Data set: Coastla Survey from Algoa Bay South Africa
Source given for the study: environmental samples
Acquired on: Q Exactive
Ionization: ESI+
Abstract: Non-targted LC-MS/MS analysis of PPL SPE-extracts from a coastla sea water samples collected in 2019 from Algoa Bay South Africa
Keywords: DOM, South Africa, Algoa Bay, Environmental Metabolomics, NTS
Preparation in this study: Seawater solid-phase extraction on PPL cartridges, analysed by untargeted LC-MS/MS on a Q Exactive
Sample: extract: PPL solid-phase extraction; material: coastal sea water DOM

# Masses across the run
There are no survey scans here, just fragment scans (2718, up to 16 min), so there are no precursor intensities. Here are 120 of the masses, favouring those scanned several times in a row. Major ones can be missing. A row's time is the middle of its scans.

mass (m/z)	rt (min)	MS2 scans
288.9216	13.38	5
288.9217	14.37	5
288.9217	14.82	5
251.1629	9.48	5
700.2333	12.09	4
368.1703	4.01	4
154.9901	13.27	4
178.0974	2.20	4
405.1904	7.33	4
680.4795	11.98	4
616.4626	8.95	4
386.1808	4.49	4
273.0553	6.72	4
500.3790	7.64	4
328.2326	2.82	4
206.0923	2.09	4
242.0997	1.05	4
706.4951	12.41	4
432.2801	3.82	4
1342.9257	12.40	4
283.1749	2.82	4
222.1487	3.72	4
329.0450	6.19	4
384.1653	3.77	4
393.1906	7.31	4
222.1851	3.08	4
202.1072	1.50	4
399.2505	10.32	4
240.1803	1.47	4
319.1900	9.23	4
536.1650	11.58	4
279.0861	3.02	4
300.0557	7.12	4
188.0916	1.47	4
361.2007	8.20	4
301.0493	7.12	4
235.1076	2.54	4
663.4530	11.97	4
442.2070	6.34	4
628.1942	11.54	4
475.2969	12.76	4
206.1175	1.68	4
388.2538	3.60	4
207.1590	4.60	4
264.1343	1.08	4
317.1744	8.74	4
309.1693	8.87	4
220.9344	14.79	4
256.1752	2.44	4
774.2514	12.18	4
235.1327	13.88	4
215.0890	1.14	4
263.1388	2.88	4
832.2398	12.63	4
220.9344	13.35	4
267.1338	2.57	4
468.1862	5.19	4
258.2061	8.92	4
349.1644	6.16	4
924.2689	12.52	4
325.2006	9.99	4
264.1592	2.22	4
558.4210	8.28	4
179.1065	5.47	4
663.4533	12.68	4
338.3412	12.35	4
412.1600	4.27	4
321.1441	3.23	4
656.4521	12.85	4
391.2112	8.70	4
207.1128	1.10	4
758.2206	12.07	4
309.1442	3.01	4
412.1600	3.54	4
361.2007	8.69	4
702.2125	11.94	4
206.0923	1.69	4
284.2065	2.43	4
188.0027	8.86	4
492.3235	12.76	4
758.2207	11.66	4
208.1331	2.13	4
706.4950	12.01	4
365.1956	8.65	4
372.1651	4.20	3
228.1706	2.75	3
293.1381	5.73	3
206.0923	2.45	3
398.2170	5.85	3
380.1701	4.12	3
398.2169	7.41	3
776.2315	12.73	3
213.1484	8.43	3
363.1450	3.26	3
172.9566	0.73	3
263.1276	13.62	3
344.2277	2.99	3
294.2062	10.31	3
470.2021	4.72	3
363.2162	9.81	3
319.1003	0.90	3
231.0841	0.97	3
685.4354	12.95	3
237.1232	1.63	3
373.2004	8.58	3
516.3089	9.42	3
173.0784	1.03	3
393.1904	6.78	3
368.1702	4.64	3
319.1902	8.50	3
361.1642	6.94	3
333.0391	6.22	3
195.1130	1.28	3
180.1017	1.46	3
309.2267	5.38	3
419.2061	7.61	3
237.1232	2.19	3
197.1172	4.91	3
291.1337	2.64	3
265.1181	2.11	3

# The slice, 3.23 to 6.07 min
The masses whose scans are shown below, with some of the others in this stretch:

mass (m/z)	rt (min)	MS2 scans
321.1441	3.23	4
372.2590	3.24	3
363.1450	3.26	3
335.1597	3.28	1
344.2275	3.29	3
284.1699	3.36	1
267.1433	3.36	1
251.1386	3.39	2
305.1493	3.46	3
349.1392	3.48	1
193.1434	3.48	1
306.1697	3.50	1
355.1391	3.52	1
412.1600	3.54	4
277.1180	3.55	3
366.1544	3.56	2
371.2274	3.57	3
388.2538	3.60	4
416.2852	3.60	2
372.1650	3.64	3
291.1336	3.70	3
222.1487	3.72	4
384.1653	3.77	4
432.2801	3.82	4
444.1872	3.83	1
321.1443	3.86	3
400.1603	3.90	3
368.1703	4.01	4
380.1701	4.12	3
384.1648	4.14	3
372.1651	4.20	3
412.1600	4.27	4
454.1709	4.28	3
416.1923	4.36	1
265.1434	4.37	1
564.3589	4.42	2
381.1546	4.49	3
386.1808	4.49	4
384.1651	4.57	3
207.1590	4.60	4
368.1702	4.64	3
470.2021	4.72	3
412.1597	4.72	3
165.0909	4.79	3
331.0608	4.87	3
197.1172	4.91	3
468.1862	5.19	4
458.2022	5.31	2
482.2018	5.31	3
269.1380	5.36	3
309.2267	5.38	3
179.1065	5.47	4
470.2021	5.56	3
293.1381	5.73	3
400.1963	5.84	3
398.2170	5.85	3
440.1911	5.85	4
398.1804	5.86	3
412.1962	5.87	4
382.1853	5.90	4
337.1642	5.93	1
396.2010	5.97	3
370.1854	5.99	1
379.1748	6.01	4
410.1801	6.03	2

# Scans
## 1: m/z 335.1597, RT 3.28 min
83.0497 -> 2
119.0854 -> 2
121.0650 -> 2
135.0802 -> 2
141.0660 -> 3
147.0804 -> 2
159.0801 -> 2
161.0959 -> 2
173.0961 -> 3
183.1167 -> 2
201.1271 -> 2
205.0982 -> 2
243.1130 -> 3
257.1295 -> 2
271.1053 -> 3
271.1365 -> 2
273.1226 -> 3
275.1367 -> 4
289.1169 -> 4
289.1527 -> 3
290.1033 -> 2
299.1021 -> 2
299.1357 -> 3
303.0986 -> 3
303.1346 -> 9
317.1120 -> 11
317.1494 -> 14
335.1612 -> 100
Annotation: Ion C17H23N2O5+, likely [M+H]+ of C17H22N2O5; structure open. This scan alone may not settle the call. Confidence 0.71.
Peak formulas, by exact mass: 335.1612 = C17H23N2O5+ (precursor); 317.1494 = C17H21N2O4+ (H2O lost); 303.1346 = C16H19N2O4+ (CH4O lost); 290.1033 = C15H16NO5+ (C2H7N lost); 273.1226 = C15H17N2O3+ (C2H6O2 lost); 257.1295 = C15H17N2O2+ (C2H6O3 lost); 243.1130 = C14H15N2O2+ (C3H8O3 lost); 205.0982 = C11H13N2O2+; 201.1271 = C14H17O+; 183.1167 = C14H15+; 159.0801 = C11H11O+; 147.0804 = C10H11O+; 141.0660 = C6H9N2O2+; 121.0650 = C8H9O+; 119.0854 = C9H11+; 83.0497 = C5H7O+

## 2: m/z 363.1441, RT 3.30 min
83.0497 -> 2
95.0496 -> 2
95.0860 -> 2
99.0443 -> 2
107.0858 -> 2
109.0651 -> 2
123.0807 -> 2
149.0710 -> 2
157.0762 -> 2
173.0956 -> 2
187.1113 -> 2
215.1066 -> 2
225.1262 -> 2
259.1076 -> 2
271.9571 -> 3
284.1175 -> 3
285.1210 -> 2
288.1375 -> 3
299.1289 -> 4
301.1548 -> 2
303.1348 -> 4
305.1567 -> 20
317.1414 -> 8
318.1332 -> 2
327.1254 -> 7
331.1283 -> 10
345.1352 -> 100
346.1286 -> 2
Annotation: Losses from the precursor: H2O to 345.1352. Candidate ion formulas, none certain: C20H19N4O3+ 0.11. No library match.

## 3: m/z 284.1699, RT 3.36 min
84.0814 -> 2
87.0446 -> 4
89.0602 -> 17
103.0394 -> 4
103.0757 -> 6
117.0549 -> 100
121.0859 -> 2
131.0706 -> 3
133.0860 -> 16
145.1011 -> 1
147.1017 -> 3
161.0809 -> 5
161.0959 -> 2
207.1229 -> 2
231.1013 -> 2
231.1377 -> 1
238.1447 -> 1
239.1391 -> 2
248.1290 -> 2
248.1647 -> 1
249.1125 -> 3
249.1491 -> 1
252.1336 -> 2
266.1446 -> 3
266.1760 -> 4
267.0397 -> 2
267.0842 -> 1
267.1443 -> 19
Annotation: [M+NH4]+ of C11H22O7; best candidate, uncertain: COC(=O)COCCOCCOCCOCCO. Confidence 0.68. Class: Carboxylic acids and derivatives.
Candidates for C11H22O7 [M+NH4]+, with the chance of each: COC(=O)COCCOCCOCCOCCO (0.68); other (0.32)
Peak formulas, by exact mass: 267.1443 = C11H23O7+ (NH3 lost); 117.0549 = C5H9O3+; 103.0757 = C5H11O2+; 103.0394 = C4H7O3+; 89.0602 = C4H9O2+

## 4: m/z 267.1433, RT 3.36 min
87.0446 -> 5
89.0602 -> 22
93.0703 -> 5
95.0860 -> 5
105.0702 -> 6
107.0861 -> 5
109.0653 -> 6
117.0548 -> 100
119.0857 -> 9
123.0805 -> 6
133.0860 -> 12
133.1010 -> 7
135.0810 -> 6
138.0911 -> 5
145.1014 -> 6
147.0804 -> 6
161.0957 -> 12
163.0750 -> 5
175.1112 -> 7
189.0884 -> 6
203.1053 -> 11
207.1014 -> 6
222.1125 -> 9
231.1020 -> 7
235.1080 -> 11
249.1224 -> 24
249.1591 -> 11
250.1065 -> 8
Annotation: Appears at about the same time as scan 3, and together they fit one molecule, C11H22O7, as [M+NH4]+ there and [M+H]+ here. Going by this scan only: Candidate ion formulas, none certain: C11H23O7+ 0.52. The first would be C11H22O7 as [M+H]+. Assuming C11H23O7+: peaks explained: 163.0750 C10H11O2+, 147.0804 C10H11O+, 119.0857 C9H11+, 117.0548 C5H9O3+, 109.0653 C7H9O+, 107.0861 C8H11+, 105.0702 C8H9+, 95.0860 C7H11+, 93.0703 C7H9+, 89.0602 C4H9O2+, 87.0446 C4H7O2+. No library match.

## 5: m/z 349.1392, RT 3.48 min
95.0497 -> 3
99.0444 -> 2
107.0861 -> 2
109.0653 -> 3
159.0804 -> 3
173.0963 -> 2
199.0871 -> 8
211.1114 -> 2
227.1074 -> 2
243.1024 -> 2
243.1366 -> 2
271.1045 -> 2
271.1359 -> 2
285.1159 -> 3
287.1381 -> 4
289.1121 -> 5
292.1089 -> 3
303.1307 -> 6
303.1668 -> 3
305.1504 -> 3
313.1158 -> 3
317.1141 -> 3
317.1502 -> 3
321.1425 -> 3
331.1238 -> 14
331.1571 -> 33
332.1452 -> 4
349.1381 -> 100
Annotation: Fragments with one fitting formula: 109.0653 C7H9O+, 107.0861 C8H11+, 99.0444 C5H7O2+, 95.0497 C6H7O+. Formula: undetermined. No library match.

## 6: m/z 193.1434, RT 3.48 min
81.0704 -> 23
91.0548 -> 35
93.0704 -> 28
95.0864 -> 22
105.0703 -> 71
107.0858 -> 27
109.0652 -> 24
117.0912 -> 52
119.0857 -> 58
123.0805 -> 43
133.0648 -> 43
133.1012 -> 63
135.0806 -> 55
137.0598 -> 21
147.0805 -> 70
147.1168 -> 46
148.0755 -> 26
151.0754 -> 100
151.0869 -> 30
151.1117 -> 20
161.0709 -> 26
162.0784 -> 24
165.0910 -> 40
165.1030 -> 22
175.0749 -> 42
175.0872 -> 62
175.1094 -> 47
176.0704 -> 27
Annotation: Fragments with one fitting formula: 117.0912 C6H13O2+. Formula: undetermined. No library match.

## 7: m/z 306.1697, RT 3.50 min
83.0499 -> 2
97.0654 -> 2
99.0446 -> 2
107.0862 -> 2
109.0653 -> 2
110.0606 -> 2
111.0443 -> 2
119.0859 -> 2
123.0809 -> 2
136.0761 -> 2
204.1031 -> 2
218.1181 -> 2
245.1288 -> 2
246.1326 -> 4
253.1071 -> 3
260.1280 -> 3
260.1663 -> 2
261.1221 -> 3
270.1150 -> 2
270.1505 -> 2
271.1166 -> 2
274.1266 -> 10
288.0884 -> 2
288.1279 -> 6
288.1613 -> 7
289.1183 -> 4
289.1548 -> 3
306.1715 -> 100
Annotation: Tentative composition C17H24NO4+.

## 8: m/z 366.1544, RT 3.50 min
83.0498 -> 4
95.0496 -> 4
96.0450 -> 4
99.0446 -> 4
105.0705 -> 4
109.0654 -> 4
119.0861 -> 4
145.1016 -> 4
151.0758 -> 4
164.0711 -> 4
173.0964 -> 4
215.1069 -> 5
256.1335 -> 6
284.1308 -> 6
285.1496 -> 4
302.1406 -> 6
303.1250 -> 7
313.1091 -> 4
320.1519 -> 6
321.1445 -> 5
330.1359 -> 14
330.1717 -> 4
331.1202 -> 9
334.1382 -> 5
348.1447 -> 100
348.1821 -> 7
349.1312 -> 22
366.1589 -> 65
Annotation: Losses from the precursor: H2O to 348.1447. Candidate ion formulas, none certain: C18H24NO7+ 0.90. The first would be C18H23NO7 as [M+H]+. Assuming C18H24NO7+: assigned product ions: 348.1447 C18H22NO6+, 256.1335 C16H18NO2+, 215.1069 C14H15O2+, 119.0861 C9H11+, 109.0654 C7H9O+, 96.0450 C5H6NO+, 95.0496 C6H7O+, 83.0498 C5H7O+. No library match.

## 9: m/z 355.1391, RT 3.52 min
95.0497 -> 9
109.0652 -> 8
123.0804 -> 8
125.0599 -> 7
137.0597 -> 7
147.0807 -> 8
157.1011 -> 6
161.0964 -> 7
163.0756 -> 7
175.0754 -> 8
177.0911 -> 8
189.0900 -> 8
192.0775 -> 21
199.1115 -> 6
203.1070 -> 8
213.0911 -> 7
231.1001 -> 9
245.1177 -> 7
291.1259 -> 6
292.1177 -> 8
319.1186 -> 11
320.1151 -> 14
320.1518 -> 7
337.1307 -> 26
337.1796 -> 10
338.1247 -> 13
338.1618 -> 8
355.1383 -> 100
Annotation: Tentative composition C17H23O8+. Confidence 0.53.
Peak formulas, by exact mass: 355.1383 = C17H23O8+ (precursor); 319.1186 = C17H19O6+ (2 H2O lost); 245.1177 = C15H17O3+; 213.0911 = C14H13O2+; 203.1070 = C13H15O2+; 199.1115 = C14H15O+; 192.0775 = C11H12O3+•; 177.0911 = C11H13O2+; 175.0754 = C11H11O2+; 163.0756 = C10H11O2+; 157.1011 = C12H13+; 147.0807 = C10H11O+; 137.0597 = C8H9O2+; 125.0599 = C7H9O2+; 109.0652 = C7H9O+; 95.0497 = C6H7O+

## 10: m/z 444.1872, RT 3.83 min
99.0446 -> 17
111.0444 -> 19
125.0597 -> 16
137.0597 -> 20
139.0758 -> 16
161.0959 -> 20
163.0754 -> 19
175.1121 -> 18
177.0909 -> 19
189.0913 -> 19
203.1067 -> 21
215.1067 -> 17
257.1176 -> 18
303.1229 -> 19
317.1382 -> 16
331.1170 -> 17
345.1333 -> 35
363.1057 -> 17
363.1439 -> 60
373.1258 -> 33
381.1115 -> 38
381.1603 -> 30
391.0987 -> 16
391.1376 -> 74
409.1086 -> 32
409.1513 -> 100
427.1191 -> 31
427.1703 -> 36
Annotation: Reads as metal adduct ion. Confidence 0.53.

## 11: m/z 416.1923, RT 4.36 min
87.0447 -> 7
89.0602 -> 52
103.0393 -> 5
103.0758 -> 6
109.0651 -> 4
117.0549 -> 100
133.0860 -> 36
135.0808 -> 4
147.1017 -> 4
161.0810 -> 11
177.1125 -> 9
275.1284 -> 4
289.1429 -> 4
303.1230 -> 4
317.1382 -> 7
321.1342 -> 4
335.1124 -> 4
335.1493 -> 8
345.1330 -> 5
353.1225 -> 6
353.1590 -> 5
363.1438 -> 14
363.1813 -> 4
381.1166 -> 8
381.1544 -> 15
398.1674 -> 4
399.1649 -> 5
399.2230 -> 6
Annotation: Tentative composition C19H30NO9+. Confidence 0.56.
Candidates for C19H26O9 [M+NH4]+, with the chance of each: COC(=O)COCCOCCOCCOCCOC(=O)C(=O)c1ccccc1 (0.31); other (0.69)
Peak formulas, by exact mass: 399.1649 = C19H27O9+ (NH3 lost); 381.1544 = C19H25O8+ (H2O + NH3 lost); 363.1438 = C19H23O7+ (2 H2O + NH3 lost); 353.1590 = C18H25O7+ (CH5NO2 lost); 353.1225 = C17H21O8+; 345.1330 = C19H21O6+; 335.1493 = C18H23O6+; 335.1124 = C17H19O7+; 321.1342 = C17H21O6+; 317.1382 = C18H21O5+; 275.1284 = C16H19O4+; 177.1125 = C8H17O4+; 161.0810 = C7H13O4+; 117.0549 = C5H9O3+; 109.0651 = C7H9O+; 103.0758 = C5H11O2+; 103.0393 = C4H7O3+; 89.0602 = C4H9O2+; 87.0447 = C4H7O2+

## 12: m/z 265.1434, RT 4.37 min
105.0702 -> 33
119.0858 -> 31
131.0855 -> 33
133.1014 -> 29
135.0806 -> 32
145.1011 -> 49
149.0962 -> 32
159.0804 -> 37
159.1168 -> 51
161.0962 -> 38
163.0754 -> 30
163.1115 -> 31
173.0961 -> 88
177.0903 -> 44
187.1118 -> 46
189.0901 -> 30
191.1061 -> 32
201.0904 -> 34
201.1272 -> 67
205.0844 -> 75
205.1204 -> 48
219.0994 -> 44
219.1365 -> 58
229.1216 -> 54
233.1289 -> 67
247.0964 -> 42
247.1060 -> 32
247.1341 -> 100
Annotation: Ion formula C15H21O4+; adduct and structure open. Confidence 1.00.
Peak formulas, by exact mass: 229.1216 = C15H17O2+ (2 H2O lost); 201.1272 = C14H17O+ (CH2O2 + H2O lost); 201.0904 = C13H13O2+; 191.1061 = C12H15O2+ (C3H6O2 lost); 187.1118 = C13H15O+ (C2H6O3 lost); 177.0903 = C11H13O2+ (C4H8O2 lost); 163.1115 = C11H15O+; 163.0754 = C10H11O2+; 159.0804 = C11H11O+; 131.0855 = C10H11+; 119.0858 = C9H11+; 105.0702 = C8H9+

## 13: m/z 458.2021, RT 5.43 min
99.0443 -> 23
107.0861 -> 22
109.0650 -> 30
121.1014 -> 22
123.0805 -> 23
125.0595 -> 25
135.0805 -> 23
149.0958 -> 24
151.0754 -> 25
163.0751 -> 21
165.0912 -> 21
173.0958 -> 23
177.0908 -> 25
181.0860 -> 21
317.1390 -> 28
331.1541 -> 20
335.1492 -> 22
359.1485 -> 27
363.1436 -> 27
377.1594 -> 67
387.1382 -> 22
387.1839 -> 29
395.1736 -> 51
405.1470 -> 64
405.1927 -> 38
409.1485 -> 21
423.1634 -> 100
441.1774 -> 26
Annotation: Ion C21H32NO10+, likely [M+NH4]+ of C21H28O10; structure open. Confidence 0.96.
Peak formulas, by exact mass: 409.1485 = C20H25O9+; 377.1594 = C20H25O7+; 363.1436 = C19H23O7+; 359.1485 = C20H23O6+; 335.1492 = C18H23O6+; 331.1541 = C19H23O5+; 317.1390 = C18H21O5+; 181.0860 = C10H13O3+; 177.0908 = C11H13O2+; 165.0912 = C10H13O2+; 163.0751 = C10H11O2+; 151.0754 = C9H11O2+; 125.0595 = C7H9O2+; 109.0650 = C7H9O+; 107.0861 = C8H11+; 99.0443 = C5H7O2+

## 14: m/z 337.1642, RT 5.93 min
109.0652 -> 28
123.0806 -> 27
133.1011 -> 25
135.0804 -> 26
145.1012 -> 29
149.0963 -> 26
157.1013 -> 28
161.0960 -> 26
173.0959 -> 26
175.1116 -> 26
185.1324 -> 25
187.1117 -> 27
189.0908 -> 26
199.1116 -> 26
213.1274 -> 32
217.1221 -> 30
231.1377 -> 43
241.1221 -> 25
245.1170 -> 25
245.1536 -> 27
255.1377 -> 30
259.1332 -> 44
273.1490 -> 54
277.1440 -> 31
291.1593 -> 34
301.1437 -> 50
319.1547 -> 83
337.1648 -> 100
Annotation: Ion formula C18H25O6+; adduct and structure open. Confidence 1.00.
Peak formulas, by exact mass: 337.1648 = C18H25O6+ (precursor); 319.1547 = C18H23O5+ (H2O lost); 301.1437 = C18H21O4+ (2 H2O lost); 291.1593 = C17H23O4+ (CH2O2 lost); 277.1440 = C16H21O4+ (C2H4O2 lost); 273.1490 = C17H21O3+ (CH2O2 + H2O lost); 259.1332 = C16H19O3+ (C2H6O3 lost); 255.1377 = C17H19O2+; 245.1536 = C16H21O2+ (C2H4O4 lost); 245.1170 = C15H17O3+ (C3H8O3 lost); 241.1221 = C16H17O2+; 231.1377 = C15H19O2+; 217.1221 = C14H17O2+; 213.1274 = C15H17O+; 199.1116 = C14H15O+; 189.0908 = C12H13O2+; 187.1117 = C13H15O+; 185.1324 = C14H17+; 175.1116 = C12H15O+; 157.1013 = C12H13+; 109.0652 = C7H9O+

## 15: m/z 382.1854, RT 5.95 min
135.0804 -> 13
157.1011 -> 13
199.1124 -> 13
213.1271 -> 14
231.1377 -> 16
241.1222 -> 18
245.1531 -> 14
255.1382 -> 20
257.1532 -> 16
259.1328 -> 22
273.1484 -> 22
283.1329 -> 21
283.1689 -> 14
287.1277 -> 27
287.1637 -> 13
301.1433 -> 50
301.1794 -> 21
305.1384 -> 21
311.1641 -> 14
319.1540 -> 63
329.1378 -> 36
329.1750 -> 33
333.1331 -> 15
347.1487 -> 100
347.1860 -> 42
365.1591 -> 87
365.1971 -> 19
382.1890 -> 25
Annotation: Ion C19H28NO7+, likely [M+NH4]+ of C19H24O7; structure open. Confidence 0.94.
Peak formulas, by exact mass: 382.1890 = C19H28NO7+ (precursor); 365.1591 = C19H25O7+ (NH3 lost); 347.1487 = C19H23O6+ (H2O + NH3 lost); 333.1331 = C18H21O6+; 329.1378 = C19H21O5+ (2 H2O + NH3 lost); 319.1540 = C18H23O5+ (CH5NO2 lost); 305.1384 = C17H21O5+ (C2H7NO2 lost); 301.1433 = C18H21O4+; 287.1637 = C18H23O3+ (CH5NO4 lost); 287.1277 = C17H19O4+; 283.1329 = C18H19O3+; 273.1484 = C17H21O3+; 259.1328 = C16H19O3+; 257.1532 = C17H21O2+; 255.1382 = C17H19O2+; 245.1531 = C16H21O2+; 241.1222 = C16H17O2+; 231.1377 = C15H19O2+; 213.1271 = C15H17O+; 199.1124 = C14H15O+; 157.1011 = C12H13+

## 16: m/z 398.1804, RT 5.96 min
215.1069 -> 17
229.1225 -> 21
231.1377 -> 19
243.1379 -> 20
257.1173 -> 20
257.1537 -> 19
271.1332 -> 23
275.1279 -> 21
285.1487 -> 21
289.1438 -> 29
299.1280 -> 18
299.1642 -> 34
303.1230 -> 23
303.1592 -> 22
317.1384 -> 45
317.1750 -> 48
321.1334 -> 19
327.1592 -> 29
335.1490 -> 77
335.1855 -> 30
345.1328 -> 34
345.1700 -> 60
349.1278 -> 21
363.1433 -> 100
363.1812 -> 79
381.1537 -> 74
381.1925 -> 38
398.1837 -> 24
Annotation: Ion C19H28NO8+, likely [M+NH4]+ of C19H24O8; structure open. Confidence 0.95.
Peak formulas, by exact mass: 398.1837 = C19H28NO8+ (precursor); 381.1537 = C19H25O8+ (NH3 lost); 363.1433 = C19H23O7+ (H2O + NH3 lost); 349.1278 = C18H21O7+; 345.1328 = C19H21O6+ (2 H2O + NH3 lost); 335.1490 = C18H23O6+ (CH5NO2 lost); 321.1334 = C17H21O6+ (C2H7NO2 lost); 317.1384 = C18H21O5+; 303.1592 = C18H23O4+ (CH5NO4 lost); 303.1230 = C17H19O5+; 299.1280 = C18H19O4+; 289.1438 = C17H21O4+; 285.1487 = C18H21O3+; 275.1279 = C16H19O4+; 271.1332 = C17H19O3+; 257.1537 = C17H21O2+; 257.1173 = C16H17O3+; 243.1379 = C16H19O2+; 231.1377 = C15H19O2+; 229.1225 = C15H17O2+; 215.1069 = C14H15O2+

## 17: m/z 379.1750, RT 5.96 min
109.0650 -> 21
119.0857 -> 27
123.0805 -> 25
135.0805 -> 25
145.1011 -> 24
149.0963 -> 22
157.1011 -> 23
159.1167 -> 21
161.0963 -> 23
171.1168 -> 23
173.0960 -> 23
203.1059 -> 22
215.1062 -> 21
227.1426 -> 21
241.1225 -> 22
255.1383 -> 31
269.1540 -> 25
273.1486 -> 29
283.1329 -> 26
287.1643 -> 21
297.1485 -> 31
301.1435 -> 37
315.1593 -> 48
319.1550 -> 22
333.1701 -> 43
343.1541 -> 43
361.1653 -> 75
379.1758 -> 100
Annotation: Ion formula C20H27O7+; adduct and structure open. Confidence 1.00.
Peak formulas, by exact mass: 379.1758 = C20H27O7+ (precursor); 361.1653 = C20H25O6+ (H2O lost); 343.1541 = C20H23O5+ (2 H2O lost); 333.1701 = C19H25O5+ (CH2O2 lost); 319.1550 = C18H23O5+ (C2H4O2 lost); 315.1593 = C19H23O4+ (CH2O2 + H2O lost); 301.1435 = C18H21O4+ (C2H6O3 lost); 297.1485 = C19H21O3+; 287.1643 = C18H23O3+ (C2H4O4 lost); 283.1329 = C18H19O3+; 273.1486 = C17H21O3+; 269.1540 = C18H21O2+; 255.1383 = C17H19O2+; 241.1225 = C16H17O2+; 227.1426 = C16H19O+; 215.1062 = C14H15O2+; 203.1059 = C13H15O2+; 171.1168 = C13H15+; 157.1011 = C12H13+; 119.0857 = C9H11+; 109.0650 = C7H9O+

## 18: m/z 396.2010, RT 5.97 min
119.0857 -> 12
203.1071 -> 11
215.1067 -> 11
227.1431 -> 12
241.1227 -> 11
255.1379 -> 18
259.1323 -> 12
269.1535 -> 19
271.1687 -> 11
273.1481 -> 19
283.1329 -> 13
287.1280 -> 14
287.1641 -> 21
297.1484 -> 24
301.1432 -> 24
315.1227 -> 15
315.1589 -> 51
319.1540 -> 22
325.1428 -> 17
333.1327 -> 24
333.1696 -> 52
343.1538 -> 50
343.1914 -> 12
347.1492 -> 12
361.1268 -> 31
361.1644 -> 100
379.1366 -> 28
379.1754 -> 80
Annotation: Ion C20H30NO7+, likely [M+NH4]+ of C20H26O7; structure open. Confidence 0.98.
Peak formulas, by exact mass: 379.1754 = C20H27O7+ (NH3 lost); 361.1644 = C20H25O6+ (H2O + NH3 lost); 347.1492 = C19H23O6+; 343.1538 = C20H23O5+ (2 H2O + NH3 lost); 333.1696 = C19H25O5+ (CH5NO2 lost); 333.1327 = C18H21O6+; 325.1428 = C20H21O4+; 319.1540 = C18H23O5+ (C2H7NO2 lost); 315.1589 = C19H23O4+; 315.1227 = C18H19O5+; 301.1432 = C18H21O4+; 297.1484 = C19H21O3+; 287.1641 = C18H23O3+; 287.1280 = C17H19O4+; 283.1329 = C18H19O3+; 273.1481 = C17H21O3+; 271.1687 = C18H23O2+; 269.1535 = C18H21O2+; 259.1323 = C16H19O3+; 255.1379 = C17H19O2+; 227.1431 = C16H19O+; 215.1067 = C14H15O2+; 203.1071 = C13H15O2+; 119.0857 = C9H11+

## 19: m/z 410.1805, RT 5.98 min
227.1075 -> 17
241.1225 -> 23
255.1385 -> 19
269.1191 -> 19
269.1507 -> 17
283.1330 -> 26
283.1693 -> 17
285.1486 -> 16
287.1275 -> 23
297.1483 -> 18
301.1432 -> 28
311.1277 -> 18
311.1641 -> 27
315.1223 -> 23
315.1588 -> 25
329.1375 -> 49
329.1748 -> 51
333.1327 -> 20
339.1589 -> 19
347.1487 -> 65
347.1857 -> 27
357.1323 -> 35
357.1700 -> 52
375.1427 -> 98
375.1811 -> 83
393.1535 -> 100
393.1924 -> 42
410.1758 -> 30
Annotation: Ion C20H28NO8+, likely [M+NH4]+ of C20H24O8; structure open. Confidence 0.94.
Peak formulas, by exact mass: 393.1535 = C20H25O8+ (NH3 lost); 375.1427 = C20H23O7+ (H2O + NH3 lost); 357.1323 = C20H21O6+ (2 H2O + NH3 lost); 347.1487 = C19H23O6+ (CH5NO2 lost); 333.1327 = C18H21O6+ (C2H7NO2 lost); 329.1375 = C19H21O5+; 315.1588 = C19H23O4+ (CH5NO4 lost); 315.1223 = C18H19O5+; 311.1277 = C19H19O4+; 301.1432 = C18H21O4+; 297.1483 = C19H21O3+; 287.1275 = C17H19O4+; 285.1486 = C18H21O3+; 283.1693 = C19H23O2+; 283.1330 = C18H19O3+; 255.1385 = C17H19O2+; 241.1225 = C16H17O2+; 227.1075 = C15H15O2+

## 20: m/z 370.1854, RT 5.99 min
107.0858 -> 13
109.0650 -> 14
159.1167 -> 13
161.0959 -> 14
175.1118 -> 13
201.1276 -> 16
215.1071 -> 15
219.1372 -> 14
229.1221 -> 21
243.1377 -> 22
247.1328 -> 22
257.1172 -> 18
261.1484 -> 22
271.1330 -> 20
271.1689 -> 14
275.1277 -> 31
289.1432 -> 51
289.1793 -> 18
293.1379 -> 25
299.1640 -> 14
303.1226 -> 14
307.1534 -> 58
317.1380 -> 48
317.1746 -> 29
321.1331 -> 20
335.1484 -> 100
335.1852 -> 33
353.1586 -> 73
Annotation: Ion C18H28NO7+, likely [M+NH4]+ of C18H24O7; structure open. Confidence 0.97.
Peak formulas, by exact mass: 353.1586 = C18H25O7+ (NH3 lost); 335.1484 = C18H23O6+ (H2O + NH3 lost); 321.1331 = C17H21O6+; 317.1380 = C18H21O5+ (2 H2O + NH3 lost); 307.1534 = C17H23O5+ (CH5NO2 lost); 303.1226 = C17H19O5+; 293.1379 = C16H21O5+ (C2H7NO2 lost); 289.1432 = C17H21O4+; 275.1277 = C16H19O4+; 271.1330 = C17H19O3+; 261.1484 = C16H21O3+; 257.1172 = C16H17O3+; 247.1328 = C15H19O3+; 243.1377 = C16H19O2+; 229.1221 = C15H17O2+; 219.1372 = C14H19O2+; 201.1276 = C14H17O+; 175.1118 = C12H15O+; 109.0650 = C7H9O+; 107.0858 = C8H11+

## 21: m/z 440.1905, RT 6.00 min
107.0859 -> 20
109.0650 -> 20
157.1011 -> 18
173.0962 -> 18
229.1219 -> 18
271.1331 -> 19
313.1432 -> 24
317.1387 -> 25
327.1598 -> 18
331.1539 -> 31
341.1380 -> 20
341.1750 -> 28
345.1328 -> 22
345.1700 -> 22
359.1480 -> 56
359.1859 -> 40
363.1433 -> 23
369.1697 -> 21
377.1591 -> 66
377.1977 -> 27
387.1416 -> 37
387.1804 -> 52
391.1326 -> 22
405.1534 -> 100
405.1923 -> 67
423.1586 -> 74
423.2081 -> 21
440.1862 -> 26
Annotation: Ion C21H30NO9+, likely [M+NH4]+ of C21H26O9; structure open. Confidence 0.97.
Peak formulas, by exact mass: 405.1534 = C21H25O8+ (H2O + NH3 lost); 377.1591 = C20H25O7+ (CH5NO2 lost); 363.1433 = C19H23O7+ (C2H7NO2 lost); 359.1480 = C20H23O6+; 345.1700 = C20H25O5+ (CH5NO4 lost); 345.1328 = C19H21O6+; 341.1380 = C20H21O5+; 331.1539 = C19H23O5+; 327.1598 = C20H23O4+; 317.1387 = C18H21O5+; 313.1432 = C19H21O4+; 271.1331 = C17H19O3+; 229.1219 = C15H17O2+; 157.1011 = C12H13+; 109.0650 = C7H9O+; 107.0859 = C8H11+

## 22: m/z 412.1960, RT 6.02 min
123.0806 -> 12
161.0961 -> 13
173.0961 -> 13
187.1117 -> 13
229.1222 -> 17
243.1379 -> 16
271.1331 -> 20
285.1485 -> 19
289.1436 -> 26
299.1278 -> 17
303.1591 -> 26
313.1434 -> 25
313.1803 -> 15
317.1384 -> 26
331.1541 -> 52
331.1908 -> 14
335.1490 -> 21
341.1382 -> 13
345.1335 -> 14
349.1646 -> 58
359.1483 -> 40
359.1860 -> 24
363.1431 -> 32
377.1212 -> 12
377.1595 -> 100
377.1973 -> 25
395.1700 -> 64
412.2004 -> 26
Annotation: Ion C20H30NO8+, likely [M+NH4]+ of C20H26O8; structure open. Confidence 0.97.
Peak formulas, by exact mass: 412.2004 = C20H30NO8+ (precursor); 395.1700 = C20H27O8+ (NH3 lost); 377.1595 = C20H25O7+ (H2O + NH3 lost); 363.1431 = C19H23O7+; 359.1483 = C20H23O6+ (2 H2O + NH3 lost); 349.1646 = C19H25O6+ (CH5NO2 lost); 345.1335 = C19H21O6+; 341.1382 = C20H21O5+; 335.1490 = C18H23O6+ (C2H7NO2 lost); 331.1541 = C19H23O5+; 317.1384 = C18H21O5+; 313.1434 = C19H21O4+; 303.1591 = C18H23O4+; 299.1278 = C18H19O4+; 289.1436 = C17H21O4+; 285.1485 = C18H21O3+; 271.1331 = C17H19O3+; 243.1379 = C16H19O2+; 229.1222 = C15H17O2+; 187.1117 = C13H15O+

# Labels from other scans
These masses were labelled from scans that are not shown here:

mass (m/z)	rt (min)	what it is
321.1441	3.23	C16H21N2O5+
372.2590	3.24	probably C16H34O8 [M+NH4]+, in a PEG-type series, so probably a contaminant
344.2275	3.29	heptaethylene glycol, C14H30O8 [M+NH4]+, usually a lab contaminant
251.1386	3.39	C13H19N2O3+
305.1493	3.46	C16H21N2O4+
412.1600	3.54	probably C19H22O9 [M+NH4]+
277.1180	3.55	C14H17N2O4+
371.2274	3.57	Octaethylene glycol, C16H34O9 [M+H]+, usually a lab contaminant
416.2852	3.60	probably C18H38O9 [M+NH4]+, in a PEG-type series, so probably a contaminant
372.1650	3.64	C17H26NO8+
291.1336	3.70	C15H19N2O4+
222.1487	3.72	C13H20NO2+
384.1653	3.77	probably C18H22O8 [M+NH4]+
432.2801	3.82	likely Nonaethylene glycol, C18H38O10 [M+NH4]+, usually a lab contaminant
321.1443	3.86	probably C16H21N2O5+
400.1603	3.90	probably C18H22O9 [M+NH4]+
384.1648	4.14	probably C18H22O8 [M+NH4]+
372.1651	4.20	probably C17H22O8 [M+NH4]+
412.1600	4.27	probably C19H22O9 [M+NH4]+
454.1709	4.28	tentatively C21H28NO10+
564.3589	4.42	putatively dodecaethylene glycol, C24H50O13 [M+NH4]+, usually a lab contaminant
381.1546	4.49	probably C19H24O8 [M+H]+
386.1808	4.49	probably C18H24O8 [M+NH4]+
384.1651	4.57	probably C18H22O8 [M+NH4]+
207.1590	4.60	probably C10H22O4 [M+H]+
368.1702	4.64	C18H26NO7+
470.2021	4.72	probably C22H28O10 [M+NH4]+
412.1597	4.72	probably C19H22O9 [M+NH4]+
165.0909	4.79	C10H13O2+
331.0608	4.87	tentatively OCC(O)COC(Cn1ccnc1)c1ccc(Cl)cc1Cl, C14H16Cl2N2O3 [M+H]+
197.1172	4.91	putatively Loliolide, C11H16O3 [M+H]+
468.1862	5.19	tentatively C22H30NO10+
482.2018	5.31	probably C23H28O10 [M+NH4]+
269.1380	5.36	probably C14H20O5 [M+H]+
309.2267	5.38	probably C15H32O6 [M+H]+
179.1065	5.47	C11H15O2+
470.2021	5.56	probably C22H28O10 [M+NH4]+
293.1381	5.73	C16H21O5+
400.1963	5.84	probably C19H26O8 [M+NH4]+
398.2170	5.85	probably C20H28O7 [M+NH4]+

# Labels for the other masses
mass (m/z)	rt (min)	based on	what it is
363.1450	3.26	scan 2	unassigned
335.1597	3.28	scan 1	probably C17H22N2O5 [M+H]+
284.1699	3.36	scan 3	tentatively COC(=O)COCCOCCOCCOCCO, C11H22O7 [M+NH4]+, usually a lab contaminant
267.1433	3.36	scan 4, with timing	probably [M+H]+ of the molecule that gives 284.1699 (tentatively COC(=O)COCCOCCOCCOCCO), usually a lab contaminant
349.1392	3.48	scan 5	unassigned
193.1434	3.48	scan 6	unassigned
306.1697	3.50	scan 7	tentatively C17H24NO4+
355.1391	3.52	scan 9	tentatively C17H23O8+
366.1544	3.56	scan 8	unassigned
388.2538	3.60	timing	probably [M+NH4]+ of the molecule that gives 371.2274 (Octaethylene glycol), usually a lab contaminant
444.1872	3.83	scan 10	probably a metal adduct ion
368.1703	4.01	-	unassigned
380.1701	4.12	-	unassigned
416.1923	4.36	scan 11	tentatively C19H30NO9+
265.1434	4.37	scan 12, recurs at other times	C15H21O4+ (perhaps background, or a peak's tail)
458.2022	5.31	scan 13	probably C21H28O10 [M+NH4]+
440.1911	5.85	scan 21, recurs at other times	probably C21H26O9 [M+NH4]+ (perhaps background, or a peak's tail)
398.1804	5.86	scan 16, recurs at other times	probably C19H24O8 [M+NH4]+ (perhaps background, or a peak's tail)
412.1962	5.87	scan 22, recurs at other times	probably C20H26O8 [M+NH4]+ (perhaps background, or a peak's tail)
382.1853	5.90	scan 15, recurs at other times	probably C19H24O7 [M+NH4]+ (perhaps background, or a peak's tail)
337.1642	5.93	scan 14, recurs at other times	C18H25O6+ (perhaps background, or a peak's tail)
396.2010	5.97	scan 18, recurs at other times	probably C20H26O7 [M+NH4]+ (perhaps background, or a peak's tail)
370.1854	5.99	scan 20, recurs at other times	probably C18H24O7 [M+NH4]+ (perhaps background, or a peak's tail)
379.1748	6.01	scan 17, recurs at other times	C20H27O7+ (perhaps background, or a peak's tail)
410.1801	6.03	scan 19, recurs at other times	probably C20H24O8 [M+NH4]+ (perhaps background, or a peak's tail)

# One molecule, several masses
- At 3.36 min, 2 masses probably come from one molecule, tentatively COC(=O)COCCOCCOCCOCCO (C11H22O7), usually a lab contaminant: 284.1699 [M+NH4]+ and 267.1433 [M+H]+.
- At 3.57 min, 2 masses probably come from one molecule, Octaethylene glycol (C16H34O9), usually a lab contaminant: 371.2274 [M+H]+ and 388.2538 [M+NH4]+.